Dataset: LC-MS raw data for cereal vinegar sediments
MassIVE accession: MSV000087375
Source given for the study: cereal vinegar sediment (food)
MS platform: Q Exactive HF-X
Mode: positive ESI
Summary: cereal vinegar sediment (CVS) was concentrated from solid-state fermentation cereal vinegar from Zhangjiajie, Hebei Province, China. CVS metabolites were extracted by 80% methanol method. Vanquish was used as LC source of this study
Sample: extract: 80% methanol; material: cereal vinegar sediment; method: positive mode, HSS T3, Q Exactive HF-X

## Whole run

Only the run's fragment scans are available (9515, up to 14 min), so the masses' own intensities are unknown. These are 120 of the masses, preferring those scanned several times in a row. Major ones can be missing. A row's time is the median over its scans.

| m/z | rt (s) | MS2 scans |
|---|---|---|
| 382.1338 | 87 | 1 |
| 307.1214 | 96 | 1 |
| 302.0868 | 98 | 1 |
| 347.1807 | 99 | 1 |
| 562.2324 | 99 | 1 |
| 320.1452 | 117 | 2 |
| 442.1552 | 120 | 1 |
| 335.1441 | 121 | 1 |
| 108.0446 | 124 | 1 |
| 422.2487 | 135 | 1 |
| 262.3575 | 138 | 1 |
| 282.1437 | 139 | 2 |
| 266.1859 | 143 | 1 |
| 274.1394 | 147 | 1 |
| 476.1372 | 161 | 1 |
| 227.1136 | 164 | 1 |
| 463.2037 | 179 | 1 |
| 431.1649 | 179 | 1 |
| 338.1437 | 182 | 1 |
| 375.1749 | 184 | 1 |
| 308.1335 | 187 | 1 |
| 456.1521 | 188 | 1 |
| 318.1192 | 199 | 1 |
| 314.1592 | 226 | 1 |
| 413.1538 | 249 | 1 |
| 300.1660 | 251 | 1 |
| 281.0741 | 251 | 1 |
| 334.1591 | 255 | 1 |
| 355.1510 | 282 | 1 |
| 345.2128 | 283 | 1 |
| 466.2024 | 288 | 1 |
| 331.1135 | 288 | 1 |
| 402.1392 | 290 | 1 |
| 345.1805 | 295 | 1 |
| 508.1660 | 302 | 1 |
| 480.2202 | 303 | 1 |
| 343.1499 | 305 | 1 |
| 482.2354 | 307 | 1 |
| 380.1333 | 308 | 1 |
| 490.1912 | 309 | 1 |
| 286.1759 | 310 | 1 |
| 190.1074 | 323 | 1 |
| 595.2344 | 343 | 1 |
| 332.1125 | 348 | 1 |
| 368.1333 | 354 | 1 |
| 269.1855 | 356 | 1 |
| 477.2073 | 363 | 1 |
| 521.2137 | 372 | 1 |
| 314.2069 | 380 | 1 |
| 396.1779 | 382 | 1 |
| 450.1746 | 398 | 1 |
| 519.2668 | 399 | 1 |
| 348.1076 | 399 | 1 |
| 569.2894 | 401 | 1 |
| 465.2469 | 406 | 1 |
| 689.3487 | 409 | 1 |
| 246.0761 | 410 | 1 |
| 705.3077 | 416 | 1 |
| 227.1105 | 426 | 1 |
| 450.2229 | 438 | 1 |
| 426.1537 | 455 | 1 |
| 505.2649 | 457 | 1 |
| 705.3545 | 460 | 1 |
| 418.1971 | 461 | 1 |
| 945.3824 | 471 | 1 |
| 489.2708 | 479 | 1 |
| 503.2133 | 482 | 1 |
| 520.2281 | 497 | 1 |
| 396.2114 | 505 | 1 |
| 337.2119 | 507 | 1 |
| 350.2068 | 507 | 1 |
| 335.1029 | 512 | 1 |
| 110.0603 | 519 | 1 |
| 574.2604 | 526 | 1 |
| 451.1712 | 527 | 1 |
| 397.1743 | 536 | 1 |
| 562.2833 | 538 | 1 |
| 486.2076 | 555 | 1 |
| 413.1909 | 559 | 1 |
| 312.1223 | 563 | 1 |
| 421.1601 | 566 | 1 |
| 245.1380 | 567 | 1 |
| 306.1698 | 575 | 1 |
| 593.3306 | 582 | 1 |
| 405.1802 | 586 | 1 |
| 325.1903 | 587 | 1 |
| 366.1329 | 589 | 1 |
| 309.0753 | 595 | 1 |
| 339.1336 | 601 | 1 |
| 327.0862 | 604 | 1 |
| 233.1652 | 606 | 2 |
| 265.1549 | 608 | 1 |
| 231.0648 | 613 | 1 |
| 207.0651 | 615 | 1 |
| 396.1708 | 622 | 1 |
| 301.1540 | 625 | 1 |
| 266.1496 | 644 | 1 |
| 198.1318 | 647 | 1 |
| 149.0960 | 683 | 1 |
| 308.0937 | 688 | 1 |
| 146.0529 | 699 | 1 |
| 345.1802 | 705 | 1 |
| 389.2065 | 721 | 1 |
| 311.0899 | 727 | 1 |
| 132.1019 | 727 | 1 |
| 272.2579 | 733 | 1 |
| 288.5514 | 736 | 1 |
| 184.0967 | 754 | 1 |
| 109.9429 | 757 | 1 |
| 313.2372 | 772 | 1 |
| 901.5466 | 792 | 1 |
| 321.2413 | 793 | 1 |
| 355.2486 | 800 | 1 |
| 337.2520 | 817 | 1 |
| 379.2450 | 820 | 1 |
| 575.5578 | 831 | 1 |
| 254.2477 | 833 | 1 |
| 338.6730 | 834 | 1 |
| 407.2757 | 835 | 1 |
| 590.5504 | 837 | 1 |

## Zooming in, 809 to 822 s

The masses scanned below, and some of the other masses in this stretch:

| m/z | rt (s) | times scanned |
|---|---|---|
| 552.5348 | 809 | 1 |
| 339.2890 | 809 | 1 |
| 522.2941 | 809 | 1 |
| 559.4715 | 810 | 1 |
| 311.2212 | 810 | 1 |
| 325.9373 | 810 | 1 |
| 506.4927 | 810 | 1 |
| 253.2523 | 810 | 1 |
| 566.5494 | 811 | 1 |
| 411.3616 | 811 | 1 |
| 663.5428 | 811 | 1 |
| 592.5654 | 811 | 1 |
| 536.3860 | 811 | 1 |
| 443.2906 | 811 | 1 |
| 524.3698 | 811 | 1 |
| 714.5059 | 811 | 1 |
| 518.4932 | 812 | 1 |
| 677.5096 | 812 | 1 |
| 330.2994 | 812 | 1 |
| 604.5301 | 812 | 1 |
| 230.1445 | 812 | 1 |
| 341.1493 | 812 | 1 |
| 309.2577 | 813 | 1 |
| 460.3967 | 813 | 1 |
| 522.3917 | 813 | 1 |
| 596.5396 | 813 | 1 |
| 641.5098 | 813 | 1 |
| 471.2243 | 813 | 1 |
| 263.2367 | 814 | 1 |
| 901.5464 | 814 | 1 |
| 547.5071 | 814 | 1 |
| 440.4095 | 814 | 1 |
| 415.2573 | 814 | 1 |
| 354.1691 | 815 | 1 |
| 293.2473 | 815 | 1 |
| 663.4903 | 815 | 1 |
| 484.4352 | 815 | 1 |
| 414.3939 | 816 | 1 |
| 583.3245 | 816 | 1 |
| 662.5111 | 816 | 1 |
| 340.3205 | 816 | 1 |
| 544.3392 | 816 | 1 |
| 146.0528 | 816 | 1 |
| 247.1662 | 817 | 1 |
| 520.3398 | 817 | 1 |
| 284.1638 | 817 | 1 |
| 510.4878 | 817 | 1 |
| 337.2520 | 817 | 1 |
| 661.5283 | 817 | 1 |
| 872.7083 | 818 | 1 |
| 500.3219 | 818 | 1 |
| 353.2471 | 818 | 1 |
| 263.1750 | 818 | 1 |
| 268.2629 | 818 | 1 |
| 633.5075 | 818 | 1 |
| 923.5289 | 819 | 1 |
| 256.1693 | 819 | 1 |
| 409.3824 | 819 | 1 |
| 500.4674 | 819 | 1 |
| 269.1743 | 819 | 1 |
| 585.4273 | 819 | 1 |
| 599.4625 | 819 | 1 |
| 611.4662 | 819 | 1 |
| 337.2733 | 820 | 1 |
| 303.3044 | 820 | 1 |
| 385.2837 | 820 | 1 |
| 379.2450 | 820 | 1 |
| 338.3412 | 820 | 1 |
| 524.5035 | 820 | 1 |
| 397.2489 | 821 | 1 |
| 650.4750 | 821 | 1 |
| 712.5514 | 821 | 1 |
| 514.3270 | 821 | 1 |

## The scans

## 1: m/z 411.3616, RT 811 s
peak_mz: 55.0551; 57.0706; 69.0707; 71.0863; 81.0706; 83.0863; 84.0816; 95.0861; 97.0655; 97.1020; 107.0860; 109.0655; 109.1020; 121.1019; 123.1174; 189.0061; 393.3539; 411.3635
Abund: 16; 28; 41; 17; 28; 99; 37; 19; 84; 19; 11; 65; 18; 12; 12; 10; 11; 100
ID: Mass differences fit H2O to 393.3539. Small ions: 123.1174 C9H15+, 121.1019 C9H13+, 109.1020 C8H13+, 109.0655 C7H9O+, 107.0860 C8H11+, 97.1020 C7H13+, 97.0655 C6H9O+, 95.0861 C7H11+, 84.0816 C5H10N+, 83.0863 C6H11+, 81.0706 C6H9+, 71.0863 C5H11+, 69.0707 C5H9+, 57.0706 C4H9+. Commonly read as 84.0816 (lysine or pipecolate immonium), though other structures fit.

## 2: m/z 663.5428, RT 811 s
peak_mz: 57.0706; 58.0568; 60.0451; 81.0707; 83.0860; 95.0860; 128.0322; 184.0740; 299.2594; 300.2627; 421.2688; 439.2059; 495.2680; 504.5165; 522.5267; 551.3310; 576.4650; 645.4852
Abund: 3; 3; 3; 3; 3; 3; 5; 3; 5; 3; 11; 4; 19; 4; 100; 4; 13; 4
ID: [M+H]+ of PE-Cer 34:0;O2, C36H75N2O6P. (p = 0.91).
Assigned peaks:
- 522.5267: C34H68NO2+
- 299.2594: C18H35O3+

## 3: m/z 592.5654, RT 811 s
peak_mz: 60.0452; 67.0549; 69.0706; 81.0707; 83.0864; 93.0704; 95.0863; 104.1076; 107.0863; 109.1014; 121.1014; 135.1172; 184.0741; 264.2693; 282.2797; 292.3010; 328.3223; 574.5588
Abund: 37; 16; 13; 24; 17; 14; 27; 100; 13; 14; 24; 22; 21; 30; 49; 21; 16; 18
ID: The ion is C38H74NO3+. (p = 0.96).
Assigned peaks:
- 574.5588: C38H72NO2+
- 328.3223: C20H42NO2+
- 292.3010: C20H38N+
- 282.2797: C18H36NO+
- 264.2693: C18H34N+
- 135.1172: C10H15+
- 121.1014: C9H13+
- 109.1014: C8H13+
- 107.0863: C8H11+
- 104.1076: C5H14NO+
- 95.0863: C7H11+
- 93.0704: C7H9+
- 83.0864: C6H11+
- 81.0707: C6H9+
- 69.0706: C5H9+
- 67.0549: C5H7+
- 60.0452: C2H6NO+

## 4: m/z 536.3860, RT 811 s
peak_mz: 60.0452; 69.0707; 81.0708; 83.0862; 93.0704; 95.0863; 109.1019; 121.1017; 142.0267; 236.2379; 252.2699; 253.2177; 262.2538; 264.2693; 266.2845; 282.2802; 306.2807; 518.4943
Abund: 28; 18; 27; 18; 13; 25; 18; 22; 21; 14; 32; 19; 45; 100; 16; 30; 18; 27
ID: Candidate ion formulas, none certain: C31H55NO4P+, score 0.79. Top candidate: [M+H]+ of C31H54NO4P. Under C31H55NO4P+: fragment formulas: 306.2807 C20H36NO+, 282.2802 C18H36NO+, 266.2845 C18H36N+, 264.2693 C18H34N+, 262.2538 C18H32N+, 252.2699 C17H34N+, 236.2379 C16H30N+, 142.0267 C2H9NO4P+, 121.1017 C9H13+, 109.1019 C8H13+, 95.0863 C7H11+, 93.0704 C7H9+, 83.0862 C6H11+, 81.0708 C6H9+, 69.0707 C5H9+, 60.0452 C2H6NO+.

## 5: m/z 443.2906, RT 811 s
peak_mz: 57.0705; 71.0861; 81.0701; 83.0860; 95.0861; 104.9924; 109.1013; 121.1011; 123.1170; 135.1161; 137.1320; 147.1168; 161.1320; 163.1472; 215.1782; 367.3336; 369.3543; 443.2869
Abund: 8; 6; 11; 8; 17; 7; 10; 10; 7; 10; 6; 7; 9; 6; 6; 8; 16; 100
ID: Small ions: 123.1170 C9H15+, 121.1011 C9H13+, 109.1013 C8H13+, 95.0861 C7H11+, 83.0860 C6H11+, 81.0701 C6H9+, 71.0861 C5H11+, 57.0705 C4H9+.

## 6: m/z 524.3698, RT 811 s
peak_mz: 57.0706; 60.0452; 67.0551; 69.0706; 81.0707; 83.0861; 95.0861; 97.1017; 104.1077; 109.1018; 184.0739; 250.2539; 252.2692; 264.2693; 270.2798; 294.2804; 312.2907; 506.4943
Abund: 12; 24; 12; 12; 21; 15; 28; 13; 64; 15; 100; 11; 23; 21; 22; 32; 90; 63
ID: lysophosphatidylcholine; LPC 18:0; C26H54NO7P; [M+H]+. Branching and the place of the chain on the backbone are not determined.
Assigned peaks:
- 312.2907: C19H38NO2+
- 294.2804: C19H36NO+
- 270.2798: C17H36NO+
- 264.2693: C18H34N+
- 252.2692: C17H34N+
- 250.2539: C17H32N+
- 184.0739: C5H15NO4P+
- 109.1018: C8H13+
- 104.1077: C5H14NO+
- 97.1017: C7H13+
- 95.0861: C7H11+
- 83.0861: C6H11+
- 81.0707: C6H9+
- 69.0706: C5H9+
- 67.0551: C5H7+
- 60.0452: C2H6NO+
- 57.0706: C4H9+

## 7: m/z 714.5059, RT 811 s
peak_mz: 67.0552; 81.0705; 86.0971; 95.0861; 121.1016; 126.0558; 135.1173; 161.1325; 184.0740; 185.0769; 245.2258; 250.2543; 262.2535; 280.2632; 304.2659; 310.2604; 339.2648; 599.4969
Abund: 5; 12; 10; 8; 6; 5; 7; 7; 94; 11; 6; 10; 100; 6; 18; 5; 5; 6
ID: Ion formula probably C39H73NO8P+. (p = 0.74). Class: Glycerophospholipids.
Assigned peaks:
- 304.2659: C20H34NO+
- 262.2535: C18H32N+
- 250.2543: C17H32N+
- 184.0740: C5H15NO4P+
- 161.1325: C12H17+
- 135.1173: C10H15+
- 126.0558: C6H8NO2+
- 121.1016: C9H13+
- 95.0861: C7H11+
- 86.0971: C5H12N+
- 81.0705: C6H9+
- 67.0552: C5H7+

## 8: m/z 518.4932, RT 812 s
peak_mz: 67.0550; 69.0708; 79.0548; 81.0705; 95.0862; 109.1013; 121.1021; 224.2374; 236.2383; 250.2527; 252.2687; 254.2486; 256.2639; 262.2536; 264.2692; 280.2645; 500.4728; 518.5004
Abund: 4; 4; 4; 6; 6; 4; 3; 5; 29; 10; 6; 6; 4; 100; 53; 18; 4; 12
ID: The ion is C34H64NO2+. (p = 1.00). Class: Sphingolipids.
Assigned peaks:
- 518.5004: precursor
- 280.2645: C18H34NO+
- 264.2692: C18H34N+
- 262.2536: C18H32N+
- 256.2639: C16H34NO+
- 254.2486: C16H32NO+
- 252.2687: C17H34N+
- 236.2383: C16H30N+
- 224.2374: C15H30N+
- 95.0862: C7H11+
- 81.0705: C6H9+
- 69.0708: C5H9+
- 67.0550: C5H7+

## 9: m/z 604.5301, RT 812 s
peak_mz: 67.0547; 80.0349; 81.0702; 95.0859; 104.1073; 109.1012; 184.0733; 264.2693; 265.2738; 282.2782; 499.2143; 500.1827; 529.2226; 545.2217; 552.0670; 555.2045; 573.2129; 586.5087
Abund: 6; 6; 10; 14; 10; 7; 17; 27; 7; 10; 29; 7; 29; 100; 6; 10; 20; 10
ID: Small ions: 109.1012 C8H13+, 104.1073 C5H14NO+, 95.0859 C7H11+, 81.0702 C6H9+, 67.0547 C5H7+.

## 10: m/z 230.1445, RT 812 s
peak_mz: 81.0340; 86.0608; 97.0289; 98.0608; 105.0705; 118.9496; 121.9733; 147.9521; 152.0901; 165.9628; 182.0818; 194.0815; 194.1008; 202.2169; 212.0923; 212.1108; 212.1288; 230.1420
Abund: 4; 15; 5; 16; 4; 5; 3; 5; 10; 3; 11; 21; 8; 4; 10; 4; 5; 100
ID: No confident match or formula.

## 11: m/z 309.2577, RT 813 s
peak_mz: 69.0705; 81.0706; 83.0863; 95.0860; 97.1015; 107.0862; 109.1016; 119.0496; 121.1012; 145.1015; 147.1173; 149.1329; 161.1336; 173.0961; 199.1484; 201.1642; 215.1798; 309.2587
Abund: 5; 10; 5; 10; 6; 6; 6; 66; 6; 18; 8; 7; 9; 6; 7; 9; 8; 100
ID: Small ions: 161.1336 C12H17+, 149.1329 C11H17+, 147.1173 C11H15+, 145.1015 C11H13+, 121.1012 C9H13+, 109.1016 C8H13+, 107.0862 C8H11+, 97.1015 C7H13+, 95.0860 C7H11+, 83.0863 C6H11+, 81.0706 C6H9+, 69.0705 C5H9+.

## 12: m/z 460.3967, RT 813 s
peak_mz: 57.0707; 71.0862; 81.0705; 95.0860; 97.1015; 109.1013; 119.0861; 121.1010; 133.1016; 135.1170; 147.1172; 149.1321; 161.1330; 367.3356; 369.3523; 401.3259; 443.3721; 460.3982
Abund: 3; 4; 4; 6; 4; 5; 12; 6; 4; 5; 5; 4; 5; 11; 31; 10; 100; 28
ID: Ion formula probably C30H54NS+. (p = 0.81).
Assigned peaks:
- 460.3982: precursor
- 443.3721: C30H51S+
- 401.3259: C27H45S+
- 369.3523: C27H45+
- 161.1330: C12H17+
- 147.1172: C11H15+
- 135.1170: C10H15+
- 121.1010: C9H13+
- 119.0861: C9H11+
- 109.1013: C8H13+
- 95.0860: C7H11+
- 71.0862: C5H11+

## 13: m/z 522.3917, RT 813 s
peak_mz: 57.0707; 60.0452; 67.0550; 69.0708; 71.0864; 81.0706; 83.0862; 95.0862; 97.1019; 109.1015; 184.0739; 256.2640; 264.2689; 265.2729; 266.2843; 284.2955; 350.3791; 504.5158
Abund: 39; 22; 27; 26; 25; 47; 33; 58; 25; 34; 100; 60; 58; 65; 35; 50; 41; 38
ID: Small ions: 109.1015 C8H13+, 97.1019 C7H13+, 95.0862 C7H11+, 83.0862 C6H11+, 81.0706 C6H9+, 71.0864 C5H11+, 67.0550 C5H7+, 60.0452 C2H6NO+, 57.0707 C4H9+.

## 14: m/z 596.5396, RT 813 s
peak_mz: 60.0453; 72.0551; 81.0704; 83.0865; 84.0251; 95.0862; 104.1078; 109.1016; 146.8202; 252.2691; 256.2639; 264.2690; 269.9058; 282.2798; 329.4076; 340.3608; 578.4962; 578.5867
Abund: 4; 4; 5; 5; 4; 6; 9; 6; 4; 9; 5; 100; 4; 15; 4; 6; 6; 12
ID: Tentatively the lipid Cer 40:5;O2 (C40H71NO3, [M+H-H2O]+). (p = 0.57).
Assigned peaks:
- 282.2798: C18H36NO+
- 264.2690: C18H34N+
- 256.2639: C16H34NO+
- 252.2691: C17H34N+
- 109.1016: C8H13+
- 104.1078: C5H14NO+
- 95.0862: C7H11+
- 83.0865: C6H11+
- 81.0704: C6H9+
- 60.0453: C2H6NO+

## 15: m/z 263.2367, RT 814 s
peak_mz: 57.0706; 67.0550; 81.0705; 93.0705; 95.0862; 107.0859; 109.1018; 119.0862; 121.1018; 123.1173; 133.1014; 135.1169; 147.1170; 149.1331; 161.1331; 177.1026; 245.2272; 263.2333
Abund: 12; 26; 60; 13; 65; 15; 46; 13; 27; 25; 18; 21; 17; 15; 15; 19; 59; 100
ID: FA 18:2, C18H32O2, [M+H-H2O]+ (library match). Double-bond position and branching are not determined. Belongs to fatty acid.
Assigned peaks:
- 245.2272: C18H29+
- 161.1331: C12H17+
- 149.1331: C11H17+
- 147.1170: C11H15+
- 135.1169: C10H15+
- 133.1014: C10H13+
- 123.1173: C9H15+
- 121.1018: C9H13+
- 119.0862: C9H11+
- 109.1018: C8H13+
- 107.0859: C8H11+
- 95.0862: C7H11+
- 93.0705: C7H9+
- 81.0705: C6H9+

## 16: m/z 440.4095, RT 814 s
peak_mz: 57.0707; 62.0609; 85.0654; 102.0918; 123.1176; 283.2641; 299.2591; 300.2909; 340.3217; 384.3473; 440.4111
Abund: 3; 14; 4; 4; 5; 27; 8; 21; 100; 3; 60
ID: Likely formula C27H53NO3 ([M+H]+, ion C27H54NO3+). (p = 0.97). Class: Fatty Acyls.
Ranked candidates for C27H53NO3 [M+H]+:
- CCCCCCCCCCCCCCCC(=O)OCCN1C(C)(C)CC(O)CC1(C)C (in silico) (0.20)
- something else (0.80)
Assigned peaks:
- 440.4111: precursor
- 340.3217: C21H42NO2+
- 300.2909: C18H38NO2+
- 299.2591: C18H35O3+
- 283.2641: C18H35O2+
- 123.1176: C9H15+
- 62.0609: C2H8NO+

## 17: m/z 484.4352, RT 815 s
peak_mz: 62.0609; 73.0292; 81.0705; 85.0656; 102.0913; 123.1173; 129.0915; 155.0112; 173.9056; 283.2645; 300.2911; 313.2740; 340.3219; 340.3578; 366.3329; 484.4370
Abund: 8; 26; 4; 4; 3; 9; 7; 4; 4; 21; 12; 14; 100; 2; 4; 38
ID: The ion is C29H58NO4+. (p = 0.92). Class: Fatty Acyls.
Assigned peaks:
- 484.4370: precursor
- 340.3219: C21H42NO2+
- 313.2740: C19H37O3+
- 300.2911: C18H38NO2+
- 283.2645: C18H35O2+
- 129.0915: C7H13O2+
- 123.1173: C9H15+
- 85.0656: C5H9O+
- 81.0705: C6H9+
- 73.0292: C3H5O2+
- 62.0609: C2H8NO+

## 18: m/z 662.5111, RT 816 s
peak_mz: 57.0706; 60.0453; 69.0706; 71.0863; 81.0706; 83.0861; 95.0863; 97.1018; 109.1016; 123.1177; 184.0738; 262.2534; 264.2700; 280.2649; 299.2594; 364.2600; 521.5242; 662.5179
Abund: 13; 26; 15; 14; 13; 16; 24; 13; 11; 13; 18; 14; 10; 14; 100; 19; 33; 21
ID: Likely formula C36H72NO7P ([M+H]+, ion C36H73NO7P+). (p = 0.97). Class: Glycerophospholipids.
Assigned peaks:
- 662.5179: precursor
- 299.2594: C18H35O3+
- 280.2649: C18H34NO+
- 264.2700: C18H34N+
- 262.2534: C18H32N+
- 184.0738: C5H15NO4P+
- 123.1177: C9H15+
- 109.1016: C8H13+
- 97.1018: C7H13+
- 95.0863: C7H11+
- 83.0861: C6H11+
- 81.0706: C6H9+
- 71.0863: C5H11+
- 69.0706: C5H9+
- 60.0453: C2H6NO+
- 57.0706: C4H9+

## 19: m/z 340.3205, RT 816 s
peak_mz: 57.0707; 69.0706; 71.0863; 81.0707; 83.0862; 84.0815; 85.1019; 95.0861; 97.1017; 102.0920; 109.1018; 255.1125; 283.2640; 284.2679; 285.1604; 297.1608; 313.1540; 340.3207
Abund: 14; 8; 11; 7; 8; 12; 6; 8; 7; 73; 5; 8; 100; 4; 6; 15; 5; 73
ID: The ion is C21H42NO2+. (p = 0.97).
Ranked candidates for C21H43NO3 [M+H-H2O]+:
- N-(2-hydroxyethyl)-N-(2-hydroxypropyl)hexadecanamide, CCCCCCCCCCCCCCCC(=O)N(CCO)CC(C)O (0.34)
- something else (0.66)
Assigned peaks:
- 340.3207: precursor
- 283.2640: C18H35O2+
- 109.1018: C8H13+
- 102.0920: C5H12NO+
- 97.1017: C7H13+
- 95.0861: C7H11+
- 85.1019: C6H13+
- 84.0815: C5H10N+
- 83.0862: C6H11+
- 81.0707: C6H9+
- 71.0863: C5H11+
- 69.0706: C5H9+
- 57.0707: C4H9+

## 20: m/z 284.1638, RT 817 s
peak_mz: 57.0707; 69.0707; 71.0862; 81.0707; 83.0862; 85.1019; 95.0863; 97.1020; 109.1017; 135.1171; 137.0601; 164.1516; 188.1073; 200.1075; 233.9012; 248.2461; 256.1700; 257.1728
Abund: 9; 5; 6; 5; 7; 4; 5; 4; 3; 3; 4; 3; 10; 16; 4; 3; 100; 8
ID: The ion is C18H22NO2+. (p = 0.99).
Assigned peaks:
- 256.1700: C17H22NO+
- 200.1075: C13H14NO+
- 188.1073: C12H14NO+
- 137.0601: C8H9O2+
- 95.0863: C7H11+
- 83.0862: C6H11+
- 81.0707: C6H9+
- 71.0862: C5H11+
- 69.0707: C5H9+
- 57.0707: C4H9+

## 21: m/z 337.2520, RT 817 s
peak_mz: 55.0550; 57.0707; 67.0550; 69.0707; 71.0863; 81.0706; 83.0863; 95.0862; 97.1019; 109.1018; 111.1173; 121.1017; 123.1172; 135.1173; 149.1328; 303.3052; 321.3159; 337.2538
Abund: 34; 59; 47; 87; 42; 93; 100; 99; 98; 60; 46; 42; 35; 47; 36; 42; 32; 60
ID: Ion formula probably C24H33O+. (p = 0.56).
Assigned peaks:
- 337.2538: precursor
- 149.1328: C11H17+
- 135.1173: C10H15+
- 123.1172: C9H15+
- 121.1017: C9H13+
- 111.1173: C8H15+
- 109.1018: C8H13+
- 97.1019: C7H13+
- 95.0862: C7H11+
- 83.0863: C6H11+
- 81.0706: C6H9+
- 71.0863: C5H11+
- 69.0707: C5H9+
- 67.0550: C5H7+
- 57.0707: C4H9+
- 55.0550: C4H7+

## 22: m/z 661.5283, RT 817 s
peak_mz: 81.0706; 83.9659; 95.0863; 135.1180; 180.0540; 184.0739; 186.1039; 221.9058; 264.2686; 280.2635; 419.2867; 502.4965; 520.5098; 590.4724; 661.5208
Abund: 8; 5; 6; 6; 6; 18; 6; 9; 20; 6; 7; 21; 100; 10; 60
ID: Precursor ion composition C36H74N2O6P+; no structure assigned.
Assigned peaks:
- 590.4724: C36H65NO3P+
- 520.5098: C34H66NO2+
- 184.0739: C5H15NO4P+
- 135.1180: C10H15+
- 95.0863: C7H11+
- 81.0706: C6H9+

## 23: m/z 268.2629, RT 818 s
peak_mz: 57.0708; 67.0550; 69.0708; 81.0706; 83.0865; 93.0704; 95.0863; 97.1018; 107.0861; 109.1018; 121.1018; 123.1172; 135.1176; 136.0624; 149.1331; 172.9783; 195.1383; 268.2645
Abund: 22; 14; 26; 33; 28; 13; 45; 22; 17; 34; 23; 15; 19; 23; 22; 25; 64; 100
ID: Ion formula probably C17H34NO+. This scan alone may not settle the call. (p = 0.86).
Assigned peaks:
- 268.2645: precursor
- 135.1176: C10H15+
- 123.1172: C9H15+
- 121.1018: C9H13+
- 109.1018: C8H13+
- 107.0861: C8H11+
- 97.1018: C7H13+
- 95.0863: C7H11+
- 93.0704: C7H9+
- 83.0865: C6H11+
- 81.0706: C6H9+
- 69.0708: C5H9+
- 67.0550: C5H7+
- 57.0708: C4H9+

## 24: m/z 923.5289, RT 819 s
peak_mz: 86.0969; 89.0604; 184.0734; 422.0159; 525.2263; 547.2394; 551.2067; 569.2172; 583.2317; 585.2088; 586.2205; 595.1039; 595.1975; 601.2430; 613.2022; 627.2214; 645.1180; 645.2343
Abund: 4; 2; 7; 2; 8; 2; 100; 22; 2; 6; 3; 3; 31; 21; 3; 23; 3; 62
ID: Ion formula probably C55H72N4NaO7+. (p = 0.62).
Assigned peaks:
- 645.2343: C35H34N4NaO7+
- 601.2430: C34H34N4NaO5+
- 595.1975: C34H28N4NaO5+
- 569.2172: C33H30N4NaO4+
- 525.2263: C31H34NaO6+

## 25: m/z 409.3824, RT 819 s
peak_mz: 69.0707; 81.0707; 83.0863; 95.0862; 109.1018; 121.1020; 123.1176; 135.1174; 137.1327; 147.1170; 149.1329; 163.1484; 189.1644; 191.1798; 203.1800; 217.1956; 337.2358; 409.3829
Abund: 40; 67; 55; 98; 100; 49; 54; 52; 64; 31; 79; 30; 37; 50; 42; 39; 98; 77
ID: The ion is C30H49+. (p = 1.00).
Assigned peaks:
- 409.3829: precursor
- 217.1956: C16H25+
- 203.1800: C15H23+
- 191.1798: C14H23+
- 189.1644: C14H21+
- 163.1484: C12H19+
- 149.1329: C11H17+
- 147.1170: C11H15+
- 137.1327: C10H17+
- 135.1174: C10H15+
- 123.1176: C9H15+
- 121.1020: C9H13+
- 109.1018: C8H13+
- 95.0862: C7H11+
- 83.0863: C6H11+
- 81.0707: C6H9+
- 69.0707: C5H9+

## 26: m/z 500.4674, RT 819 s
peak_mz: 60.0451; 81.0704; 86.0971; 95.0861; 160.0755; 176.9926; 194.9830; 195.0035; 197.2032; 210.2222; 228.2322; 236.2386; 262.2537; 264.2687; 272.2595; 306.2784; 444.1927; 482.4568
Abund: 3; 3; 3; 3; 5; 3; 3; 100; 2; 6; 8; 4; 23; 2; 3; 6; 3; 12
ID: Ion formula probably C30H62NO4+.

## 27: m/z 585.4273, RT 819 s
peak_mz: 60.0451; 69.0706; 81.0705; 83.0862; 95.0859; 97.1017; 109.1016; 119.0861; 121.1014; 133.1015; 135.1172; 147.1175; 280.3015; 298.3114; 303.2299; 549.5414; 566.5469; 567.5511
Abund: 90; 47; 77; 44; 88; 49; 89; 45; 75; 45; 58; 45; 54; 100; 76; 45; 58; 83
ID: Small ions: 147.1175 C11H15+, 135.1172 C10H15+, 133.1015 C10H13+, 121.1014 C9H13+, 119.0861 C9H11+, 109.1016 C8H13+, 97.1017 C7H13+, 95.0859 C7H11+, 83.0862 C6H11+, 81.0705 C6H9+, 69.0706 C5H9+, 60.0451 C2H6NO+.

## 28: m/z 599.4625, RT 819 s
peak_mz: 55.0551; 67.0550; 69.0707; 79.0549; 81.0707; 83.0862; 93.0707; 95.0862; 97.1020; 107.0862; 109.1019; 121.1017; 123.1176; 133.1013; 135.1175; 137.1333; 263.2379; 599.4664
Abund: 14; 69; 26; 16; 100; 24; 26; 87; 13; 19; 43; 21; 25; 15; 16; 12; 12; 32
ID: Ion formula probably C36H64NaO5+.
Assigned peaks:
- 599.4664: precursor
- 263.2379: C18H31O+
- 137.1333: C10H17+
- 135.1175: C10H15+
- 133.1013: C10H13+
- 123.1176: C9H15+
- 121.1017: C9H13+
- 109.1019: C8H13+
- 107.0862: C8H11+
- 97.1020: C7H13+
- 95.0862: C7H11+
- 93.0707: C7H9+
- 83.0862: C6H11+
- 81.0707: C6H9+
- 79.0549: C6H7+
- 69.0707: C5H9+
- 67.0550: C5H7+
- 55.0551: C4H7+

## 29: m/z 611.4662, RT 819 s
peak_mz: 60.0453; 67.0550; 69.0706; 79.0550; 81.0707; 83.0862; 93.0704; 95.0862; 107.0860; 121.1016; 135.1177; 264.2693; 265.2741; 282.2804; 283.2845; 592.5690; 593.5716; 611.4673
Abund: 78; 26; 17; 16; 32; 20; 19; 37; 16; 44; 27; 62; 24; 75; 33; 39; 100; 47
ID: Ion formula probably C39H63O5+. This spectrum alone may not be enough to confirm it. Much of the strong signal is not assigned to this ion.

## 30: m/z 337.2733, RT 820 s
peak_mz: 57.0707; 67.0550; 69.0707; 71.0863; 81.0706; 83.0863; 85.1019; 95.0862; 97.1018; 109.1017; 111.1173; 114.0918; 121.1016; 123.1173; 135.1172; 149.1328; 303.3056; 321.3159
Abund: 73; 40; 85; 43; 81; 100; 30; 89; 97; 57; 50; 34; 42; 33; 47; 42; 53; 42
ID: The ion is C21H37O3+. (p = 0.95).
Assigned peaks:
- 149.1328: C11H17+
- 135.1172: C10H15+
- 123.1173: C9H15+
- 121.1016: C9H13+
- 111.1173: C8H15+
- 109.1017: C8H13+
- 97.1018: C7H13+
- 95.0862: C7H11+
- 85.1019: C6H13+
- 83.0863: C6H11+
- 81.0706: C6H9+
- 71.0863: C5H11+
- 69.0707: C5H9+
- 67.0550: C5H7+
- 57.0707: C4H9+

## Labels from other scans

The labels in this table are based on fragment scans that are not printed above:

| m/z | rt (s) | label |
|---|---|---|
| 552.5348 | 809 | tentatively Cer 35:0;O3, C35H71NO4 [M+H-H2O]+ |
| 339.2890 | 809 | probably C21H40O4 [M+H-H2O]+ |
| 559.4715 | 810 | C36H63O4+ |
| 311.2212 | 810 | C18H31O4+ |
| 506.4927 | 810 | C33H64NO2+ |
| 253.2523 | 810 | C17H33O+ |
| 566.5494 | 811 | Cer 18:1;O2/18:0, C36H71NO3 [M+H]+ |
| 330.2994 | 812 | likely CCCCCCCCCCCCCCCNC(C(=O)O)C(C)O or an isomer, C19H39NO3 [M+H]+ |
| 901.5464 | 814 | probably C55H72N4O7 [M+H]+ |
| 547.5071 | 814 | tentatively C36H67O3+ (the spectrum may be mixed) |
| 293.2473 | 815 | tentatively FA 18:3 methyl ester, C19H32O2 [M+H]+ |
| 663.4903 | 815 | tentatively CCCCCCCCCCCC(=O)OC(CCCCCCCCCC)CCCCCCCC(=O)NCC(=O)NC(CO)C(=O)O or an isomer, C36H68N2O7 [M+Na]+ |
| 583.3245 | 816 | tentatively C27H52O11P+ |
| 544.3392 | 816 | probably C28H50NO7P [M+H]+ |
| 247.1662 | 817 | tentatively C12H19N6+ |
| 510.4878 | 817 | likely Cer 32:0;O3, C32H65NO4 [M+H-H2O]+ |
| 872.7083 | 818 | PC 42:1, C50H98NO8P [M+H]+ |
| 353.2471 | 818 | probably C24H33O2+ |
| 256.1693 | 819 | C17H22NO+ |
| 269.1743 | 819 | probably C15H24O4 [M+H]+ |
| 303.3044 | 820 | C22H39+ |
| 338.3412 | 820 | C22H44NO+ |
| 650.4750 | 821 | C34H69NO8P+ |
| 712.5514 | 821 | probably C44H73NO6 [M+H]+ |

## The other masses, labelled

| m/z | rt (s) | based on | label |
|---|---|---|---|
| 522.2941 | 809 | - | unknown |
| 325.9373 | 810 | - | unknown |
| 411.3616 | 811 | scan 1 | unknown |
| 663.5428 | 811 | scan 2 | PE-Cer 34:0;O2, C36H75N2O6P [M+H]+ |
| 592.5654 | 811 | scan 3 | C38H74NO3+ |
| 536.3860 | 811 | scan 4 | unknown |
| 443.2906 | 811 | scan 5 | unknown |
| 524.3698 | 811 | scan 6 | LPC 18:0, C26H54NO7P [M+H]+ |
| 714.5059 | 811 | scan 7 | tentatively C39H73NO8P+ |
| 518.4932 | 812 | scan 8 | C34H64NO2+ |
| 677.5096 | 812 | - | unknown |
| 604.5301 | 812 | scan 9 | unknown |
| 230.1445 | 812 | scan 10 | unknown |
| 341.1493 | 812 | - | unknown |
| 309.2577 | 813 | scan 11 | unknown |
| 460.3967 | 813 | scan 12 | tentatively C30H54NS+ |
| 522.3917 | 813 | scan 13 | unknown |
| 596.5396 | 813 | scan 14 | tentatively Cer 40:5;O2, C40H71NO3 [M+H-H2O]+ |
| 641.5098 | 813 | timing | probably [M+H]+ of the molecule that gives 663.4903 (C36H68N2O7) |
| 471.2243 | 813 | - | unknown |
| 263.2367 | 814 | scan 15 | putatively FA 18:2, C18H32O2 [M+H-H2O]+ |
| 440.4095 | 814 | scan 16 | probably C27H53NO3 [M+H]+ |
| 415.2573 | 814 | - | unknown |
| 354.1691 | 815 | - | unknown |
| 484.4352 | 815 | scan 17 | C29H58NO4+ |
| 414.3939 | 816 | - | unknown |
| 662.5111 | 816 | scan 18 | probably C36H72NO7P [M+H]+ |
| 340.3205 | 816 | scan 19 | C21H42NO2+ |
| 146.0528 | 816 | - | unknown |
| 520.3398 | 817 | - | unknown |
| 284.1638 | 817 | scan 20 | C18H22NO2+ |
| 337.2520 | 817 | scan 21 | tentatively C24H33O+ |
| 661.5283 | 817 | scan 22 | C36H74N2O6P+ |
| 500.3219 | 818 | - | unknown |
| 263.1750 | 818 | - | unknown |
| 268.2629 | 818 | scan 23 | tentatively C17H34NO+ |
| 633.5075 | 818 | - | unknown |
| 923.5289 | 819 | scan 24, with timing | probably [M+Na]+ of the molecule that gives 901.5464 (C55H72N4O7) |
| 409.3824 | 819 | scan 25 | C30H49+ |
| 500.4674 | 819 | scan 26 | tentatively C30H62NO4+ |
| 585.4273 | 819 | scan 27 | unknown |
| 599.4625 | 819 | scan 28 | tentatively C36H64NaO5+ |
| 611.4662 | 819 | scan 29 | tentatively C39H63O5+ (the spectrum may be mixed) |
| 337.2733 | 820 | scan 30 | C21H37O3+ |
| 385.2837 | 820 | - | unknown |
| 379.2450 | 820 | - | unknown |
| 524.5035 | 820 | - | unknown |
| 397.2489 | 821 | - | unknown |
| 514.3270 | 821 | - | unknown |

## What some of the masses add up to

- At 814 s, 2 masses probably come from one molecule, C55H72N4O7: 901.5464 [M+H]+ and 923.5289 [M+Na]+.
- At 815 s, 2 masses probably come from one molecule, tentatively CCCCCCCCCCCC(=O)OC(CCCCCCCCCC)CCCCCCCC(=O)NCC(=O)NC(CO)C(=O)O or an isomer (C36H68N2O7): 663.4903 [M+Na]+ and 641.5098 [M+H]+.